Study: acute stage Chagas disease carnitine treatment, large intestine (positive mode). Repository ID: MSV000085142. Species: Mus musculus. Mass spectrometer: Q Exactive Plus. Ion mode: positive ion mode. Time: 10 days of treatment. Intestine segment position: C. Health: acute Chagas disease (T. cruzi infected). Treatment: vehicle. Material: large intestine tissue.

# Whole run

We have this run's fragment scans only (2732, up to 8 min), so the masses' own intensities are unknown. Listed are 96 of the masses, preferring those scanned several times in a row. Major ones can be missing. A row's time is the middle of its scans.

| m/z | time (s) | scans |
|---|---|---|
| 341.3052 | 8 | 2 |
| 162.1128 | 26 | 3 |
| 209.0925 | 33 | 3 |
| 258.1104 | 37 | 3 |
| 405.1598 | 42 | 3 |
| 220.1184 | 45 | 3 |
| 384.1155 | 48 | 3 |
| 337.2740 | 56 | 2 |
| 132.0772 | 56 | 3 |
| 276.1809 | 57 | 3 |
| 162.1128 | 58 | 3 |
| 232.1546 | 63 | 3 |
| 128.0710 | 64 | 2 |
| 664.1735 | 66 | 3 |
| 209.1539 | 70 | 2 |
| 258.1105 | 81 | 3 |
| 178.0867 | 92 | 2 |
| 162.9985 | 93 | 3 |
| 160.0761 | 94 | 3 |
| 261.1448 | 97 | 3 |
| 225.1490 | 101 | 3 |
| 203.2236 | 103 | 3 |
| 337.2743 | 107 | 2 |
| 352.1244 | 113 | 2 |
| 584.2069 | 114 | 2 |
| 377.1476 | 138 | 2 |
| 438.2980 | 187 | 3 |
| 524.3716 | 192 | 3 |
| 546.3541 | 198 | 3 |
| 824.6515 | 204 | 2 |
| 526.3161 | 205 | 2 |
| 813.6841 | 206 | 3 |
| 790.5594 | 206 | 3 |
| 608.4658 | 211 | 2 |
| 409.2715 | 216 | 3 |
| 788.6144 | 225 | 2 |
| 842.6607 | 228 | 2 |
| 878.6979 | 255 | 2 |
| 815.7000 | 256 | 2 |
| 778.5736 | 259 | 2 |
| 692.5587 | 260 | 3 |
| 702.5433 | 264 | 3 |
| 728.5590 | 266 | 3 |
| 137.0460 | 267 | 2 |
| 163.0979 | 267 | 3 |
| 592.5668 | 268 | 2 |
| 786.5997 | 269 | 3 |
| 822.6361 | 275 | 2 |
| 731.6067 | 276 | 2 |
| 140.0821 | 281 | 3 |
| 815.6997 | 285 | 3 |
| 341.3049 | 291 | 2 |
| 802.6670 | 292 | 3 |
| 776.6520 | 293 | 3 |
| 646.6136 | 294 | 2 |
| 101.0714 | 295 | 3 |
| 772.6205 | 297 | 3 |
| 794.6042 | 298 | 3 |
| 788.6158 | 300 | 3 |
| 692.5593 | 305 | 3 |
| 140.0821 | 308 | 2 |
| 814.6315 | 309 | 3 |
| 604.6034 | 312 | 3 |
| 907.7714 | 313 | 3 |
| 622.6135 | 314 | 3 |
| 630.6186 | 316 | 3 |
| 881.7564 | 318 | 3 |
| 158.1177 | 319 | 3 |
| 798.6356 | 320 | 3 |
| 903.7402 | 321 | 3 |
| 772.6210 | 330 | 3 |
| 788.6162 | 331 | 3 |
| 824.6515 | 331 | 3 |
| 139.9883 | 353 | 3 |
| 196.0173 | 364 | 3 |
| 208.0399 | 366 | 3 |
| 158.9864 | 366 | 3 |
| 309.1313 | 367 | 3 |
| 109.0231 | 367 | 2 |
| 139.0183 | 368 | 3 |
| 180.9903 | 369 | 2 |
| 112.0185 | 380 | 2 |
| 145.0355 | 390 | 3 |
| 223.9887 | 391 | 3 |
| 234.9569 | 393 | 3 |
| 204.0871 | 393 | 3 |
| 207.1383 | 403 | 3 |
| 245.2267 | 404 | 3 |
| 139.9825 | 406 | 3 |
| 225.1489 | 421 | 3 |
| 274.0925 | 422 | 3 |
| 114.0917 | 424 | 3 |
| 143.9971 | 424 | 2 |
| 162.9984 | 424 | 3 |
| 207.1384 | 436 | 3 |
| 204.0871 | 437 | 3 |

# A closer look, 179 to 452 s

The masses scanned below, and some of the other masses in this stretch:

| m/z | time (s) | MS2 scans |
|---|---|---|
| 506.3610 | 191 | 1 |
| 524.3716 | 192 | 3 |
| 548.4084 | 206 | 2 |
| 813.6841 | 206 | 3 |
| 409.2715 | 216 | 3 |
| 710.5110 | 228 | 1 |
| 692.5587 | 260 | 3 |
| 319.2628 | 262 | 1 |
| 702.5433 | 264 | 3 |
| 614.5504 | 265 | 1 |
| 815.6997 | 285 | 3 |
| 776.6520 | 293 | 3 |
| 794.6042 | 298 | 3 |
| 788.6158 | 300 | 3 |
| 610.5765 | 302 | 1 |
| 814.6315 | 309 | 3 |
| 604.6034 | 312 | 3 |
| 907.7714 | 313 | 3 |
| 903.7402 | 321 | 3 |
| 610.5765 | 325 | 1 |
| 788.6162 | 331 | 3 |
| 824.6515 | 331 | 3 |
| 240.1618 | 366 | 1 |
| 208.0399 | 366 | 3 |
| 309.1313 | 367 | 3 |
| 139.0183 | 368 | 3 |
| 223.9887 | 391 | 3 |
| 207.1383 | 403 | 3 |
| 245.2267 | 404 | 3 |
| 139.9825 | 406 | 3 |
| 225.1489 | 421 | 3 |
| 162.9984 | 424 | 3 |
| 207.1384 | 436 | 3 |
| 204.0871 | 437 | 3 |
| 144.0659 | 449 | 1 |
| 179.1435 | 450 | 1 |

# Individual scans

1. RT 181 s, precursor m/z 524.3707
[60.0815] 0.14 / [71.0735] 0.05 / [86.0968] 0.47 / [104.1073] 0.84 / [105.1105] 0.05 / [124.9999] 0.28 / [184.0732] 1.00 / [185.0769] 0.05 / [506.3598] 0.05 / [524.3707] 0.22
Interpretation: LPC 18:0, C26H54NO7P, [M+H]+; lysophosphatidylcholine by its class-specific fragments.
Peaks: m/z 60.0815 C3H10N+; m/z 86.0968 C5H12N+; m/z 104.1073 C5H14NO+; m/z 124.9999 C2H6O4P+; m/z 184.0732 C5H15NO4P+; m/z 506.3598 C26H53NO6P+ loss of H2O; m/z 524.3707 C26H55NO7P+ (precursor)

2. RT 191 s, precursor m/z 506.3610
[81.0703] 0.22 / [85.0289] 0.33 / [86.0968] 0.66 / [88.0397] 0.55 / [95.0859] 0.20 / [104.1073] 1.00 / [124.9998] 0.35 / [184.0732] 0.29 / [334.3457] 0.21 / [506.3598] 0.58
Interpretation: Comes out with scan 1, and the two masses fit one molecule, C26H54NO7P, as [M+H]+ there and [M+H-H2O]+ here. That would make the ion C26H53NO6P+.
Peaks: m/z 81.0703 C6H9+; m/z 85.0289 C4H5O2+; m/z 86.0968 C5H12N+; m/z 88.0397 C3H6NO2+; m/z 95.0859 C7H11+; m/z 104.1073 C5H14NO+; m/z 124.9998 C2H6O4P+; m/z 184.0732 C5H15NO4P+; m/z 506.3598 C26H53NO6P+ (precursor)

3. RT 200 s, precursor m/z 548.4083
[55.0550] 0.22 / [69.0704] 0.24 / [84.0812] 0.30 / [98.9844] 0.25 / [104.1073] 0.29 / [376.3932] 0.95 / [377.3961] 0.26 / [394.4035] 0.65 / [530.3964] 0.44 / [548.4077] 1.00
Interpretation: [M+H]+ of LPE O-24:2, C29H58NO6P. (p = 0.91).
Peaks: m/z 55.0550 C4H7+; m/z 69.0704 C5H9+; m/z 84.0812 C5H10N+; m/z 98.9844 H4O4P+; m/z 104.1073 C5H14NO+; m/z 376.3932 C26H50N+; m/z 394.4035 C26H52NO+; m/z 530.3964 C29H57NO5P+ loss of H2O; m/z 548.4077 C29H59NO6P+ (precursor)

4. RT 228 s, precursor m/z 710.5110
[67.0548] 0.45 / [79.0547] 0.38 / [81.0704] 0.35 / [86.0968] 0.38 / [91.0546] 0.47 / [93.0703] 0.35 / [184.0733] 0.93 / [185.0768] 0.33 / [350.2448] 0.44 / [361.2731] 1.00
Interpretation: Ion formula C40H73NO7P+; adduct and structure open. (p = 0.96). Likely class: Glycerophospholipids.
Peaks: m/z 67.0548 C5H7+; m/z 79.0547 C6H7+; m/z 81.0704 C6H9+; m/z 86.0968 C5H12N+; m/z 91.0546 C7H7+; m/z 93.0703 C7H9+; m/z 184.0733 C5H15NO4P+; m/z 350.2448 C17H37NO4P+; m/z 361.2731 C23H37O3+

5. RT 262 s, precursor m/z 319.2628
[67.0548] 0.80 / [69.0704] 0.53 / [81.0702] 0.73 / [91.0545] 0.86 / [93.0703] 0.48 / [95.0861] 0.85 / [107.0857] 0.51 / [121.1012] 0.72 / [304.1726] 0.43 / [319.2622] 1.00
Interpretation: Ion formula C21H35O2+; adduct and structure open. (p = 1.00).
Peaks: m/z 67.0548 C5H7+; m/z 69.0704 C5H9+; m/z 81.0702 C6H9+; m/z 91.0545 C7H7+; m/z 93.0703 C7H9+; m/z 95.0861 C7H11+; m/z 107.0857 C8H11+; m/z 121.1012 C9H13+; m/z 319.2622 C21H35O2+ (precursor)

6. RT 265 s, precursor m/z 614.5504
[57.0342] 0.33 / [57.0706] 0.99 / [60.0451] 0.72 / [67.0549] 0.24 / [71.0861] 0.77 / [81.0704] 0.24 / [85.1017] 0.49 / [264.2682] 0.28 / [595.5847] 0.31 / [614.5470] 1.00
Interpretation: Probably Cer 38:2;O2, C38H73NO3, as [M+Na]+. This ion alone may not settle the call. (p = 0.71).
Peaks: m/z 57.0342 C3H5O+; m/z 57.0706 C4H9+; m/z 60.0451 C2H6NO+; m/z 67.0549 C5H7+; m/z 71.0861 C5H11+; m/z 81.0704 C6H9+; m/z 85.1017 C6H13+; m/z 264.2682 C18H34N+; m/z 614.5470 C38H73NNaO3+ (precursor)

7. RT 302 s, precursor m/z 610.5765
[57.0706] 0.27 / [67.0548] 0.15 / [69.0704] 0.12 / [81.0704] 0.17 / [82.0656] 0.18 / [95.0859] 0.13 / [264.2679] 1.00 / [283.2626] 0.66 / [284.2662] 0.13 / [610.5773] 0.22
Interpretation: Ion formula C38H76NO4+; adduct and structure open. A better scan would help confirm this. (p = 0.91).
Peaks: m/z 57.0706 C4H9+; m/z 67.0548 C5H7+; m/z 69.0704 C5H9+; m/z 81.0704 C6H9+; m/z 95.0859 C7H11+; m/z 264.2679 C18H34N+; m/z 283.2626 C18H35O2+; m/z 610.5773 C38H76NO4+ (precursor)

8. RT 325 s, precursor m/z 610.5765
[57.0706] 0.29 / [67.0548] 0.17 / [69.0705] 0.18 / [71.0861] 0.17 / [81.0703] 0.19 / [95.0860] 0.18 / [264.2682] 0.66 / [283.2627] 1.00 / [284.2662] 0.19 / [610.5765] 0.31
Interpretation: Ion formula C38H76NO4+; adduct and structure open. A better scan would help confirm this. (p = 0.91).
Peaks: m/z 57.0706 C4H9+; m/z 67.0548 C5H7+; m/z 69.0705 C5H9+; m/z 71.0861 C5H11+; m/z 81.0703 C6H9+; m/z 95.0860 C7H11+; m/z 264.2682 C18H34N+; m/z 283.2627 C18H35O2+; m/z 610.5765 C38H76NO4+ (precursor)

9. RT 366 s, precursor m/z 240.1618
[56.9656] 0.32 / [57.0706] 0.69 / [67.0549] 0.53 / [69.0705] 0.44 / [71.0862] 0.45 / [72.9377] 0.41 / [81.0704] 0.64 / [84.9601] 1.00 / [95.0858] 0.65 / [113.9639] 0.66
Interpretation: Low-mass fragments fit 81.0704 C6H9+, 71.0862 C5H11+, 69.0705 C5H9+, 67.0549 C5H7+, 57.0706 C4H9+.

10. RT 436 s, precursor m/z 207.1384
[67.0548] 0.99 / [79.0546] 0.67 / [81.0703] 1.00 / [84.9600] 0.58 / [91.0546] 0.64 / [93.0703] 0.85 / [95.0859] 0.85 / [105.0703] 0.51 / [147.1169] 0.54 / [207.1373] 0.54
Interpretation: Level 4: C13H19O2+.
Peaks: m/z 67.0548 C5H7+; m/z 79.0546 C6H7+; m/z 81.0703 C6H9+; m/z 91.0546 C7H7+; m/z 93.0703 C7H9+; m/z 95.0859 C7H11+; m/z 105.0703 C8H9+; m/z 147.1169 C11H15+ loss of C2H4O2; m/z 207.1373 C13H19O2+ (precursor)

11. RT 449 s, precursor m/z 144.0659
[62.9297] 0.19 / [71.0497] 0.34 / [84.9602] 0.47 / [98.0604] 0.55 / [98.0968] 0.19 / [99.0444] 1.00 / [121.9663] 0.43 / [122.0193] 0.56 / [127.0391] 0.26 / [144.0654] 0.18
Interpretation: Ion formula C6H10NO3+; adduct and structure open. A better scan would help confirm this. (p = 0.96).
Peaks: m/z 71.0497 C4H7O+ loss of C2H3NO2; m/z 99.0444 C5H7O2+ loss of CH3NO; m/z 127.0391 C6H7O3+ loss of NH3; m/z 144.0654 C6H10NO3+ (precursor)

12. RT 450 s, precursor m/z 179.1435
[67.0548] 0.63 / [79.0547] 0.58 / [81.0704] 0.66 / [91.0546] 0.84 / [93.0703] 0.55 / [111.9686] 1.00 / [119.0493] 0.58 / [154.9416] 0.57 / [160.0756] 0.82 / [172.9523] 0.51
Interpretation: Ion formula C12H19O+; adduct and structure open. (p = 0.98).
Peaks: m/z 67.0548 C5H7+; m/z 79.0547 C6H7+; m/z 81.0704 C6H9+ loss of C6H10O; m/z 91.0546 C7H7+ loss of C5H12O; m/z 93.0703 C7H9+ loss of C5H10O

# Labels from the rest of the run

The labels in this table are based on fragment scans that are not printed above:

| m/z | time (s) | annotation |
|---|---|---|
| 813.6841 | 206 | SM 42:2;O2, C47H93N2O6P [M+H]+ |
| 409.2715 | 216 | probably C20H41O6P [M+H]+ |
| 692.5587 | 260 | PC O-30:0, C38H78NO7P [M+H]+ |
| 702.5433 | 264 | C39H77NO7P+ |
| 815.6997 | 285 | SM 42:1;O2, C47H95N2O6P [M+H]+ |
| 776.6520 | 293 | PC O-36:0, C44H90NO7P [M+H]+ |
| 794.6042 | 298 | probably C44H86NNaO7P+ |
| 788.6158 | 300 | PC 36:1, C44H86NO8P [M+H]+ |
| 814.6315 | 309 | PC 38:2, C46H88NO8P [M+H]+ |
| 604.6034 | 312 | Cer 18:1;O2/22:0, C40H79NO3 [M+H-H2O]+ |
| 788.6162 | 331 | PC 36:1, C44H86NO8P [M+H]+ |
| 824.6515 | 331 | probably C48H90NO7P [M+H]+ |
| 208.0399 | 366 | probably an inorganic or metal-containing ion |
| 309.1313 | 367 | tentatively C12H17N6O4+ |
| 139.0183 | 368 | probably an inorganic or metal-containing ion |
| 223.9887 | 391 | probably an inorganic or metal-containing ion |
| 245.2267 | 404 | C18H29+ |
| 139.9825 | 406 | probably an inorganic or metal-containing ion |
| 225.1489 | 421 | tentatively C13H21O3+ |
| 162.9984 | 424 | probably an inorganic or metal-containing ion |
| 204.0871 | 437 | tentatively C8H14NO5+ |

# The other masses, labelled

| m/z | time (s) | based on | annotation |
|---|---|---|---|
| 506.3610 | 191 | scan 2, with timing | probably [M+H-H2O]+ of the molecule that gives 524.3716 (LPC 18:0) |
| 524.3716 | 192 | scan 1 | LPC 18:0, C26H54NO7P [M+H]+ |
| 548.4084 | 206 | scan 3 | LPE O-24:2, C29H58NO6P [M+H]+ |
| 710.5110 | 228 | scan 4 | C40H73NO7P+ |
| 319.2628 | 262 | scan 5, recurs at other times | C21H35O2+ (perhaps background, or a peak's tail) |
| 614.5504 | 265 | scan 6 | likely Cer 38:2;O2, C38H73NO3 [M+Na]+ |
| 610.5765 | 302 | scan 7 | probably C38H76NO4+ |
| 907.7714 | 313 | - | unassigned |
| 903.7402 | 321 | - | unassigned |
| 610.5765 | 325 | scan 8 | probably C38H76NO4+ |
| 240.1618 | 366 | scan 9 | unassigned |
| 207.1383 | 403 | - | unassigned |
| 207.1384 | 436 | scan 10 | C13H19O2+ |
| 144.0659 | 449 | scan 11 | probably C6H10NO3+ |
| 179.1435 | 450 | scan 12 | C12H19O+ |

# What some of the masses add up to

- At 192 s, 2 masses probably come from one molecule, LPC 18:0 (C26H54NO7P): 524.3716 [M+H]+ and 506.3610 [M+H-H2O]+.